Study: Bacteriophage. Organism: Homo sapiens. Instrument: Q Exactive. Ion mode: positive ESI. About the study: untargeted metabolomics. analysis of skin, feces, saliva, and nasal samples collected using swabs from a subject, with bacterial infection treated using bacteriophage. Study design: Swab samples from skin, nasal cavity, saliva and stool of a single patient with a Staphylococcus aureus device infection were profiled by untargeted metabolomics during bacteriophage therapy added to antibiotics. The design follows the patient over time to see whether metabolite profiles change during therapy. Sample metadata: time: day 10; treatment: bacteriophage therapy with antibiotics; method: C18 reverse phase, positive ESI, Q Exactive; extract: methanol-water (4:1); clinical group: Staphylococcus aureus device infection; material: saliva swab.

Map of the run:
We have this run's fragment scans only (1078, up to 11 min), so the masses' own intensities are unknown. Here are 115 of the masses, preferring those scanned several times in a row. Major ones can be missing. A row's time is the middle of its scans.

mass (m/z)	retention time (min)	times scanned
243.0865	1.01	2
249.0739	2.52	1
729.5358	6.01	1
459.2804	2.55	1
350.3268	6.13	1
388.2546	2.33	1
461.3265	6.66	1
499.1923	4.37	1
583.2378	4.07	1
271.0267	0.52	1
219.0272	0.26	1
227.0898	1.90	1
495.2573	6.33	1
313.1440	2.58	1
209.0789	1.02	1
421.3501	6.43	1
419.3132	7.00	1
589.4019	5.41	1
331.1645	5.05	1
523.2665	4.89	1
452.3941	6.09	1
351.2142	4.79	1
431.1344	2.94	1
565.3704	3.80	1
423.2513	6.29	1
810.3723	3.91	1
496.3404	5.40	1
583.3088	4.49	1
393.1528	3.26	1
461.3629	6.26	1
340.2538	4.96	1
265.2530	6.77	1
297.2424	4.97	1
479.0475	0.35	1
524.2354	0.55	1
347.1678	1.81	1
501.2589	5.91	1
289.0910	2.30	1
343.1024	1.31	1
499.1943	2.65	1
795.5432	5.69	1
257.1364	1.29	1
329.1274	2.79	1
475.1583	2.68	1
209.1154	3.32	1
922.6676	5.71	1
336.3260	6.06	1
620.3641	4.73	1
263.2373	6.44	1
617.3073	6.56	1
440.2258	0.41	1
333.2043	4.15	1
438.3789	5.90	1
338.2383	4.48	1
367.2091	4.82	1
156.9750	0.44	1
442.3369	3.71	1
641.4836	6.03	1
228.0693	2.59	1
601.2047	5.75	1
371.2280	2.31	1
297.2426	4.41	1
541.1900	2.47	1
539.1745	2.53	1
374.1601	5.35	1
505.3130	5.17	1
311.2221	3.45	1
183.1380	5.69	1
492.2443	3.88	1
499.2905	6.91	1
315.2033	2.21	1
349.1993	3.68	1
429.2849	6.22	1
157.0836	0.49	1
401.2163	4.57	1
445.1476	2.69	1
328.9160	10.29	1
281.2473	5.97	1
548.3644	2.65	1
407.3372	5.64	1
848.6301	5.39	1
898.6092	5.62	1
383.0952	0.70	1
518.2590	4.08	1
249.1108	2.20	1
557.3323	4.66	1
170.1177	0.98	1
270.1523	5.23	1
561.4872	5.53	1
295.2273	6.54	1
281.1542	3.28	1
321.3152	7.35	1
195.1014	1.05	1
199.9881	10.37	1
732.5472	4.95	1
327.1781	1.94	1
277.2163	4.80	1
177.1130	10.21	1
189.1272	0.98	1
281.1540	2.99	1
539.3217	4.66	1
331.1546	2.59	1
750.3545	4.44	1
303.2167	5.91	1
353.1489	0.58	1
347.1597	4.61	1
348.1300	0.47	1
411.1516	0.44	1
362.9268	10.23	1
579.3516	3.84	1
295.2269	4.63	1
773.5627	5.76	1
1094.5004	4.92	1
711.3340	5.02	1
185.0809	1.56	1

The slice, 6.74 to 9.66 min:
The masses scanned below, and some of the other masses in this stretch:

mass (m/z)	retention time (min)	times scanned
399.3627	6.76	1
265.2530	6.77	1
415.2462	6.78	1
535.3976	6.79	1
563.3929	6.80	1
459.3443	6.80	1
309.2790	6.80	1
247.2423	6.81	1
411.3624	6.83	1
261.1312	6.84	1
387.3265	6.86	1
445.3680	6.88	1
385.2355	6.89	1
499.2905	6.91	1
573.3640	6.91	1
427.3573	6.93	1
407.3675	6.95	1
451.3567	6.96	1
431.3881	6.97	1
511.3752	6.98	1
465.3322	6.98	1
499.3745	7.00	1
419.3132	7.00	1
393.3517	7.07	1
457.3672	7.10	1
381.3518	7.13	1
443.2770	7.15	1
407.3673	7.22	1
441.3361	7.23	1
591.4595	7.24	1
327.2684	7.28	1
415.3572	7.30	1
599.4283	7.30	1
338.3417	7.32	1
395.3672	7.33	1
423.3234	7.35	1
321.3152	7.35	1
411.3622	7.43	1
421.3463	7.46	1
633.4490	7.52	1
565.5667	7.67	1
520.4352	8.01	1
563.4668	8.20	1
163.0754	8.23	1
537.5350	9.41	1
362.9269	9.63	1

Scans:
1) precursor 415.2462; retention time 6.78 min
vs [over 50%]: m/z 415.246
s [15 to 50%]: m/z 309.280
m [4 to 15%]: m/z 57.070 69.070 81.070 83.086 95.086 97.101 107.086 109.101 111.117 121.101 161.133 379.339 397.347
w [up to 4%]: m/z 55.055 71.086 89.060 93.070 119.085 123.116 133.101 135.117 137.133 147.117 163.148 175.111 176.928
Best ion formula, uncertain: C23H36NaO5+. (p = 0.59).
Peaks: m/z 55.055 C4H7+; m/z 57.070 C4H9+; m/z 69.070 C5H9+; m/z 71.086 C5H11+; m/z 81.070 C6H9+; m/z 83.086 C6H11+; m/z 93.070 C7H9+; m/z 95.086 C7H11+; m/z 97.101 C7H13+; m/z 107.086 C8H11+; m/z 109.101 C8H13+; m/z 111.117 C8H15+; m/z 119.085 C9H11+; m/z 121.101 C9H13+; m/z 123.116 C9H15+; m/z 133.101 C10H13+; m/z 135.117 C10H15+; m/z 137.133 C10H17+; m/z 147.117 C11H15+; m/z 161.133 C12H17+; m/z 163.148 C12H19+; m/z 175.111 C12H15O+; m/z 415.246 C23H36NaO5+ precursor

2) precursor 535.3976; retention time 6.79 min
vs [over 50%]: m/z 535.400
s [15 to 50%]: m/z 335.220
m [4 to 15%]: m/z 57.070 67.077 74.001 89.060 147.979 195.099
Best ion formula, uncertain: C30H56NaO6+. (p = 0.66).
Peaks: m/z 57.070 C4H9+; m/z 195.099 C9H16NaO3+; m/z 335.220 C18H32NaO4+; m/z 535.400 C30H56NaO6+ precursor

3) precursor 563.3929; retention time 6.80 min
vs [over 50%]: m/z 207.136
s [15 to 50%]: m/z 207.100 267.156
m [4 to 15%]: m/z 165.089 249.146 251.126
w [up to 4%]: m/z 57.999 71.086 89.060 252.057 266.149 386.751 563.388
Candidate ion formulas, none certain: C31H56NaO7+, score 0.09. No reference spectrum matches.

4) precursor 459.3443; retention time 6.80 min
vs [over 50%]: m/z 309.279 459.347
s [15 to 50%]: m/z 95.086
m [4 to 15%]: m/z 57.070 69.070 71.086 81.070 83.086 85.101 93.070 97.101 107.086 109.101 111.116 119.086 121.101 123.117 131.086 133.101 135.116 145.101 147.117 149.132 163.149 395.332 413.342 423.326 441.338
Fragments with one fitting formula: 163.149 C12H19+, 149.132 C11H17+, 147.117 C11H15+, 145.101 C11H13+, 135.116 C10H15+, 133.101 C10H13+, 131.086 C10H11+, 123.117 C9H15+, 121.101 C9H13+, 119.086 C9H11+, 111.116 C8H15+, 109.101 C8H13+, 107.086 C8H11+, 97.101 C7H13+, 95.086 C7H11+, 93.070 C7H9+, 85.101 C6H13+, 83.086 C6H11+, 81.070 C6H9+, 71.086 C5H11+, 69.070 C5H9+, 57.070 C4H9+. No formula scored well. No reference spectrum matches.

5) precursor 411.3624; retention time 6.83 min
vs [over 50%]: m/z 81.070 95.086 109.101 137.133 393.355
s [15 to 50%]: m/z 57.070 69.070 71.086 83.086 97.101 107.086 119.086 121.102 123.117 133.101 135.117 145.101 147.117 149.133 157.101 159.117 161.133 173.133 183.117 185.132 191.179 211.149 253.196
Fragments with one fitting formula: 173.133 C13H17+, 161.133 C12H17+, 159.117 C12H15+, 157.101 C12H13+, 149.133 C11H17+, 147.117 C11H15+, 145.101 C11H13+, 137.133 C10H17+, 135.117 C10H15+, 133.101 C10H13+, 123.117 C9H15+, 121.102 C9H13+, 119.086 C9H11+, 109.101 C8H13+, 107.086 C8H11+, 97.101 C7H13+, 95.086 C7H11+, 83.086 C6H11+, 81.070 C6H9+, 71.086 C5H11+, 69.070 C5H9+, 57.070 C4H9+. No formula scored well. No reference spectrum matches.

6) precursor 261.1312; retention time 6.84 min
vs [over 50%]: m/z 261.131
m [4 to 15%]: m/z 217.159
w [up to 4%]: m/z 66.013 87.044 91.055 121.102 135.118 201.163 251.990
Composition C10H22NaO6+; not identified further. Another ion of the same compound would help confirm this.

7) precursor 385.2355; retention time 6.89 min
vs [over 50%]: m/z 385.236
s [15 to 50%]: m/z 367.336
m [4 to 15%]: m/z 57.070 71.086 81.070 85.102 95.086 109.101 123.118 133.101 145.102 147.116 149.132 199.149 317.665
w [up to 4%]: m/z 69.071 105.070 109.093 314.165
Best ion formula, uncertain: C22H34NaO4+. (p = 0.55).
Peaks: m/z 57.070 C4H9+; m/z 69.071 C5H9+; m/z 71.086 C5H11+; m/z 81.070 C6H9+; m/z 85.102 C6H13+; m/z 95.086 C7H11+; m/z 105.070 C8H9+; m/z 109.101 C8H13+; m/z 123.118 C9H15+; m/z 133.101 C10H13+; m/z 145.102 C11H13+; m/z 147.116 C11H15+; m/z 149.132 C11H17+; m/z 385.236 C22H34NaO4+ precursor

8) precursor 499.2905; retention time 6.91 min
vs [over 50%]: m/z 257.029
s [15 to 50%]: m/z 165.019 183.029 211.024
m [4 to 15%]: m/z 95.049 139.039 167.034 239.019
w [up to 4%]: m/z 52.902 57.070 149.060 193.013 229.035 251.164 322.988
Candidate ion formulas, none certain: C26H43O9+, score 0.85. Under C26H43O9+: fragment formulas: 257.029 C10H9O8+, 239.019 C10H7O7+, 211.024 C9H7O6+, 183.029 C8H7O5+, 167.034 C8H7O4+, 165.019 C8H5O4+, 139.039 C7H7O3+, 95.049 C6H7O+. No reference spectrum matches.

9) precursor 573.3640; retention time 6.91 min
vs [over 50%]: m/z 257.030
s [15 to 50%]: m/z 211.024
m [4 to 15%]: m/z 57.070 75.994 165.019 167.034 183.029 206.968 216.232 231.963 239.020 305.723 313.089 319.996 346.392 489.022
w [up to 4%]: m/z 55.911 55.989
Best ion formula, uncertain: C30H53O10+. Another ion of the same compound would help confirm this. (p = 0.66).
Peaks: m/z 57.070 C4H9+; m/z 165.019 C8H5O4+; m/z 167.034 C8H7O4+; m/z 183.029 C8H7O5+; m/z 211.024 C9H7O6+; m/z 257.030 C10H9O8+

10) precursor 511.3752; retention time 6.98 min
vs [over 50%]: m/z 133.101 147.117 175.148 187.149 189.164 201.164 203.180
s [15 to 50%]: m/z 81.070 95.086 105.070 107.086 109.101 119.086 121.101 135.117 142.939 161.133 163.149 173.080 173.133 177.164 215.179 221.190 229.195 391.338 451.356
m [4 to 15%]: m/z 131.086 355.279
Neutral losses: C2H4O2 to 451.356. Fragments with one fitting formula: 173.133 C13H17+, 163.149 C12H19+, 161.133 C12H17+, 147.117 C11H15+, 135.117 C10H15+, 133.101 C10H13+, 131.086 C10H11+, 121.101 C9H13+, 119.086 C9H11+, 109.101 C8H13+, 107.086 C8H11+, 105.070 C8H9+, 95.086 C7H11+, 81.070 C6H9+. Candidate ion formulas, none certain: C28H51N2O6+, score 0.36; C31H52NaO4+, score 0.11. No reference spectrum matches. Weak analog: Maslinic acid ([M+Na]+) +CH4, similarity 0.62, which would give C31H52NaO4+.

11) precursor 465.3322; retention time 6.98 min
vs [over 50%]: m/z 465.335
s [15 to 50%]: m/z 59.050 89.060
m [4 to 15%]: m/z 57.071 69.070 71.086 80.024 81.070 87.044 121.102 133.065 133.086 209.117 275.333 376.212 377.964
Fragments with one fitting formula: 133.086 C6H13O3+, 121.102 C9H13+, 89.060 C4H9O2+, 87.044 C4H7O2+, 81.070 C6H9+, 80.024 C3H2N3+, 71.086 C5H11+, 69.070 C5H9+, 59.050 C3H7O+, 57.071 C4H9+. Often a marker: 133.086 (polyethylene glycol unit), 89.060 (polyethylene glycol unit); isomers are possible. No formula scored well. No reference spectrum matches.

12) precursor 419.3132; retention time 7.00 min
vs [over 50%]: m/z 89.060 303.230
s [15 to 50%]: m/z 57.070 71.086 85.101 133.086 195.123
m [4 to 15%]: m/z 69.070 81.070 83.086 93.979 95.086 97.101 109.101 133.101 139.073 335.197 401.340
C24H44NaO4+; most likely C24H44O4 as [M+Na]+. No structure assigned. (p = 0.97). Likely class: Fatty Acyls.
Peaks: m/z 57.070 C4H9+; m/z 69.070 C5H9+; m/z 71.086 C5H11+; m/z 81.070 C6H9+; m/z 83.086 C6H11+; m/z 85.101 C6H13+; m/z 95.086 C7H11+; m/z 97.101 C7H13+; m/z 109.101 C8H13+; m/z 133.101 C10H13+; m/z 139.073 C6H12NaO2+; m/z 303.230 C18H32NaO2+

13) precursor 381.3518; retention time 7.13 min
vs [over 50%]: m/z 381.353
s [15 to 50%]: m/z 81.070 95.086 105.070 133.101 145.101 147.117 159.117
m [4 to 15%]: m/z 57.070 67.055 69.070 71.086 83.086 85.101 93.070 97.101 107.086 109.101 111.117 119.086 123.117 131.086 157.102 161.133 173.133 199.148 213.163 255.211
C28H45+; most likely C28H48O2 as [M+H-2H2O]+. No structure assigned. (p = 0.83).
Peaks: m/z 57.070 C4H9+; m/z 67.055 C5H7+; m/z 69.070 C5H9+; m/z 71.086 C5H11+; m/z 81.070 C6H9+; m/z 83.086 C6H11+; m/z 85.101 C6H13+; m/z 93.070 C7H9+; m/z 95.086 C7H11+; m/z 97.101 C7H13+; m/z 105.070 C8H9+; m/z 107.086 C8H11+; m/z 109.101 C8H13+; m/z 111.117 C8H15+; m/z 119.086 C9H11+; m/z 123.117 C9H15+; m/z 131.086 C10H11+; m/z 133.101 C10H13+; m/z 145.101 C11H13+; m/z 147.117 C11H15+; m/z 157.102 C12H13+; m/z 159.117 C12H15+; m/z 161.133 C12H17+; m/z 173.133 C13H17+; m/z 199.148 C15H19+; m/z 213.163 C16H21+; m/z 255.211 C19H27+; m/z 381.353 C28H45+ precursor

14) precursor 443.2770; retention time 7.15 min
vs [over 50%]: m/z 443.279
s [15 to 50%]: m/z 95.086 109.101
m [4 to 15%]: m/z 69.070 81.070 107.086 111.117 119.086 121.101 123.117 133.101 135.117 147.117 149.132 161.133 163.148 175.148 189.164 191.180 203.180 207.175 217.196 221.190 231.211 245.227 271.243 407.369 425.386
Best ion formula, uncertain: C25H40NaO5+. (p = 0.69).
Peaks: m/z 69.070 C5H9+; m/z 81.070 C6H9+; m/z 95.086 C7H11+; m/z 107.086 C8H11+; m/z 109.101 C8H13+; m/z 111.117 C8H15+; m/z 119.086 C9H11+; m/z 121.101 C9H13+; m/z 123.117 C9H15+; m/z 133.101 C10H13+; m/z 135.117 C10H15+; m/z 147.117 C11H15+; m/z 149.132 C11H17+; m/z 161.133 C12H17+; m/z 163.148 C12H19+; m/z 175.148 C13H19+; m/z 189.164 C14H21+; m/z 191.180 C14H23+; m/z 203.180 C15H23+; m/z 207.175 C14H23O+; m/z 217.196 C16H25+; m/z 221.190 C15H25O+; m/z 231.211 C17H27+; m/z 245.227 C18H29+; m/z 271.243 C20H31+; m/z 443.279 C25H40NaO5+ precursor

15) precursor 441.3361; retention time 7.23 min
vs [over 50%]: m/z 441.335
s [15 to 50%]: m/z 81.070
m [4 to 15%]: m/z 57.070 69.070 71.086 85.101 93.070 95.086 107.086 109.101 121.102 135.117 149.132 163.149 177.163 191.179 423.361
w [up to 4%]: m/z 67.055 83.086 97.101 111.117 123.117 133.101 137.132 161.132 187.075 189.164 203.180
Best ion formula, uncertain: C29H45O3+. A better scan would help confirm this. (p = 0.69).
Peaks: m/z 57.070 C4H9+; m/z 67.055 C5H7+; m/z 69.070 C5H9+; m/z 71.086 C5H11+; m/z 81.070 C6H9+; m/z 83.086 C6H11+; m/z 85.101 C6H13+; m/z 93.070 C7H9+; m/z 95.086 C7H11+; m/z 97.101 C7H13+; m/z 107.086 C8H11+; m/z 109.101 C8H13+; m/z 111.117 C8H15+; m/z 121.102 C9H13+; m/z 123.117 C9H15+; m/z 133.101 C10H13+; m/z 135.117 C10H15+; m/z 137.132 C10H17+; m/z 149.132 C11H17+; m/z 161.132 C12H17+; m/z 163.149 C12H19+; m/z 177.163 C13H21+; m/z 187.075 C12H11O2+; m/z 189.164 C14H21+; m/z 191.179 C14H23+; m/z 203.180 C15H23+; m/z 441.335 C29H45O3+ precursor

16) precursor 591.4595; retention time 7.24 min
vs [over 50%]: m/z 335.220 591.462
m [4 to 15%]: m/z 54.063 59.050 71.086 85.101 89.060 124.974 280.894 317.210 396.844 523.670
C34H64NaO6+; most likely C34H64O6 as [M+Na]+. No structure assigned. (p = 0.72).
Peaks: m/z 59.050 C3H7O+; m/z 71.086 C5H11+; m/z 85.101 C6H13+; m/z 335.220 C18H32NaO4+; m/z 591.462 C34H64NaO6+ precursor

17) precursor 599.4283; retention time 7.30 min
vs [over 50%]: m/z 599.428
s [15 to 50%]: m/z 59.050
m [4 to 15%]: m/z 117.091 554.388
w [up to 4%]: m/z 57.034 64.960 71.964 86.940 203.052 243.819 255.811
Fragments with one fitting formula: 117.091 C6H13O2+, 59.050 C3H7O+, 57.034 C3H5O+. No formula scored well. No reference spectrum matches.

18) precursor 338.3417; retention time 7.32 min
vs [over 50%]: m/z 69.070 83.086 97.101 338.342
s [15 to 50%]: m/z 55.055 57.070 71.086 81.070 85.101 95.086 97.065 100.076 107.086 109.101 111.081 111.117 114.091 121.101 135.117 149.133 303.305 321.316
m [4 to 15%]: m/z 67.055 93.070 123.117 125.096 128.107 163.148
C22H44NO+; most likely C22H43NO as [M+H]+. No structure assigned. (p = 0.96).
Peaks: m/z 55.055 C4H7+; m/z 57.070 C4H9+; m/z 67.055 C5H7+; m/z 69.070 C5H9+; m/z 71.086 C5H11+; m/z 81.070 C6H9+; m/z 83.086 C6H11+; m/z 85.101 C6H13+; m/z 93.070 C7H9+; m/z 95.086 C7H11+; m/z 97.065 C6H9O+; m/z 97.101 C7H13+; m/z 100.076 C5H10NO+; m/z 107.086 C8H11+; m/z 109.101 C8H13+; m/z 111.081 C7H11O+; m/z 111.117 C8H15+; m/z 114.091 C6H12NO+; m/z 121.101 C9H13+; m/z 123.117 C9H15+; m/z 125.096 C8H13O+; m/z 128.107 C7H14NO+; m/z 135.117 C10H15+; m/z 149.133 C11H17+; m/z 163.148 C12H19+; m/z 303.305 C22H39+; m/z 321.316 C22H41O+; m/z 338.342 C22H44NO+ precursor

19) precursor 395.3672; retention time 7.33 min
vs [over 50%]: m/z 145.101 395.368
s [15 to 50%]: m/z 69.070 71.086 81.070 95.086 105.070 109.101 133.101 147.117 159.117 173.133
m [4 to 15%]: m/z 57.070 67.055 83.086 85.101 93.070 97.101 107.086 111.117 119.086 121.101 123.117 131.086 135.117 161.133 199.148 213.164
C29H47+; most likely C29H50O2 as [M+H-2H2O]+. No structure assigned. (p = 0.86).
Peaks: m/z 57.070 C4H9+; m/z 67.055 C5H7+; m/z 69.070 C5H9+; m/z 71.086 C5H11+; m/z 81.070 C6H9+; m/z 83.086 C6H11+; m/z 85.101 C6H13+; m/z 93.070 C7H9+; m/z 95.086 C7H11+; m/z 97.101 C7H13+; m/z 105.070 C8H9+; m/z 107.086 C8H11+; m/z 109.101 C8H13+; m/z 111.117 C8H15+; m/z 119.086 C9H11+; m/z 121.101 C9H13+; m/z 123.117 C9H15+; m/z 131.086 C10H11+; m/z 133.101 C10H13+; m/z 135.117 C10H15+; m/z 145.101 C11H13+; m/z 147.117 C11H15+; m/z 159.117 C12H15+; m/z 161.133 C12H17+; m/z 173.133 C13H17+; m/z 199.148 C15H19+; m/z 213.164 C16H21+; m/z 395.368 C29H47+ precursor

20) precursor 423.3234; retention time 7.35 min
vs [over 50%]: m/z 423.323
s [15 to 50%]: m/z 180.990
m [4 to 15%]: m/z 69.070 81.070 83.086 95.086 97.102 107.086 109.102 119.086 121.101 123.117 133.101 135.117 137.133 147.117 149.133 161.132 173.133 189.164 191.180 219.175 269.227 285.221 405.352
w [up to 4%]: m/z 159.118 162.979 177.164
C27H44NaO2+; most likely C27H44O2 as [M+Na]+. No structure assigned. (p = 0.72).
Candidates for C27H44O2 [M+Na]+, with the chance of each: 0.27 alfacalcidol, C=C1C(=CC=C2CCCC3(C)C2CCC3C(C)CCCC(C)C)CC(O)CC1O; 0.17 Calcidiol, C=C1CCC(O)CC1=CC=C1CCCC2(C)C1CCC2C(C)CCCC(C)(C)O; 0.04 7-Oxocholesterol, CC(C)CCCC(C)C1CCC2C3C(=O)C=C4CC(O)CCC4(C)C3CCC12C; 0.04 C=C1CCC(O)CC1=CC=C1CCCC2(C)C1CCC2C(C)CCC(O)C(C)C; 0.03 22-Hydroxyvitamin D3, C=C1CCC(O)CC1=CC=C1CCCC2(C)C1CCC2C(C)C(O)CCC(C)C; 0.45 other
Peaks: m/z 69.070 C5H9+; m/z 81.070 C6H9+; m/z 83.086 C6H11+; m/z 95.086 C7H11+; m/z 97.102 C7H13+; m/z 107.086 C8H11+; m/z 109.102 C8H13+; m/z 119.086 C9H11+; m/z 121.101 C9H13+; m/z 123.117 C9H15+; m/z 133.101 C10H13+; m/z 135.117 C10H15+; m/z 137.133 C10H17+; m/z 147.117 C11H15+; m/z 149.133 C11H17+; m/z 159.118 C12H15+; m/z 161.132 C12H17+; m/z 173.133 C13H17+; m/z 177.164 C13H21+; m/z 189.164 C14H21+; m/z 191.180 C14H23+; m/z 219.175 C15H23O+; m/z 269.227 C20H29+; m/z 285.221 C20H29O+; m/z 423.323 C27H44NaO2+ precursor

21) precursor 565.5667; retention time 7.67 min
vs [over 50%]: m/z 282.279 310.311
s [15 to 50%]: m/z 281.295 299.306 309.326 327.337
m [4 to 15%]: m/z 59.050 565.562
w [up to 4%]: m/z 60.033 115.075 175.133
[M+H]+ of C36H72N2O2; probably N-[2-(hexadecanoylamino)ethyl]octadecanamide, CCCCCCCCCCCCCCCCCC(=O)NCCNC(=O)CCCCCCCCCCCCCCC or a near isomer. (p = 0.73).
Peaks: m/z 59.050 C3H7O+; m/z 281.295 C18H37N2+; m/z 282.279 C18H36NO+; m/z 299.306 C18H39N2O+; m/z 309.326 C20H41N2+; m/z 310.311 C20H40NO+; m/z 327.337 C20H43N2O+; m/z 565.562 C36H73N2O2+ precursor

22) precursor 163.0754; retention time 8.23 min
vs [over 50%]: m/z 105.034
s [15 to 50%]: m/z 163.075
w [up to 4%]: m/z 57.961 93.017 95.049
C10H11O2+; most likely C10H10O2 as [M+H]+. No structure assigned. (p = 0.89).
Peaks: m/z 105.034 C7H5O+; m/z 163.075 C10H11O2+ precursor

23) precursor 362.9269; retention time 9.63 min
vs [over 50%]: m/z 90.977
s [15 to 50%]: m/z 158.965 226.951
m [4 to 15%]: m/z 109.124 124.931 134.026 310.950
Likely salt cluster ion. (p = 0.80)

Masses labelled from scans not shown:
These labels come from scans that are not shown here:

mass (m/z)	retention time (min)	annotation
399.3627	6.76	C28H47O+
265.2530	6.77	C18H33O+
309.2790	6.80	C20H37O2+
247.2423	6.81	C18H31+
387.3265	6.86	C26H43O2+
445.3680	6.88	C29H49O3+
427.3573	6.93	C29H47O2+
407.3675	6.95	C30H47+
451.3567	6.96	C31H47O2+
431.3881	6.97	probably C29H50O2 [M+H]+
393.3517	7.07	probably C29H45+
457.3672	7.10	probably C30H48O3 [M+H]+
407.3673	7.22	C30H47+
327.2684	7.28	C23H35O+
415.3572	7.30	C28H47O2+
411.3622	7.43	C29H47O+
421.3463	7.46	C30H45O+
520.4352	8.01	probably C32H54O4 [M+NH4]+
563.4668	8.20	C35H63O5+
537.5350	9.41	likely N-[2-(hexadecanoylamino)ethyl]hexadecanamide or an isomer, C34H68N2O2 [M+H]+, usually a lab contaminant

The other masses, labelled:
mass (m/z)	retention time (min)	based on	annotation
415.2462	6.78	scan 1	tentatively C23H36NaO5+
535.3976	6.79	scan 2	tentatively C30H56NaO6+
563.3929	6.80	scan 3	unlabelled
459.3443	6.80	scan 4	unlabelled
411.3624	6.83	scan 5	unlabelled
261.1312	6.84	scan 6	probably C10H22NaO6+
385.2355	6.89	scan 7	tentatively C22H34NaO4+
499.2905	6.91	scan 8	unlabelled
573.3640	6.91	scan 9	tentatively C30H53O10+
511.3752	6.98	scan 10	unlabelled
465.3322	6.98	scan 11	unlabelled
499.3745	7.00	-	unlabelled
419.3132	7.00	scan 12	probably C24H44O4 [M+Na]+
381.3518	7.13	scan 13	probably C28H48O2 [M+H-2H2O]+
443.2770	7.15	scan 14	tentatively C25H40NaO5+
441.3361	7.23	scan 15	tentatively C29H45O3+
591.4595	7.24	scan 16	probably C34H64O6 [M+Na]+
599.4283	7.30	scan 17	unlabelled
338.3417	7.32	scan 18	probably C22H43NO [M+H]+
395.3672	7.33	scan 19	probably C29H50O2 [M+H-2H2O]+
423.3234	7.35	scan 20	probably C27H44O2 [M+Na]+
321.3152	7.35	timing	probably [M+H-NH3]+ of the molecule that gives 338.3417 (C22H43NO)
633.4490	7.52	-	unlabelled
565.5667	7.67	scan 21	likely N-[2-(hexadecanoylamino)ethyl]octadecanamide or an isomer, C36H72N2O2 [M+H]+, usually a lab contaminant
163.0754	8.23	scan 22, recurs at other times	probably C10H10O2 [M+H]+ (perhaps background, or a peak's tail)
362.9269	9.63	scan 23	probably a salt cluster ion

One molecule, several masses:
- At 7.32 min, 2 masses probably come from one molecule, C22H43NO: 338.3417 [M+H]+ and 321.3152 [M+H-NH3]+.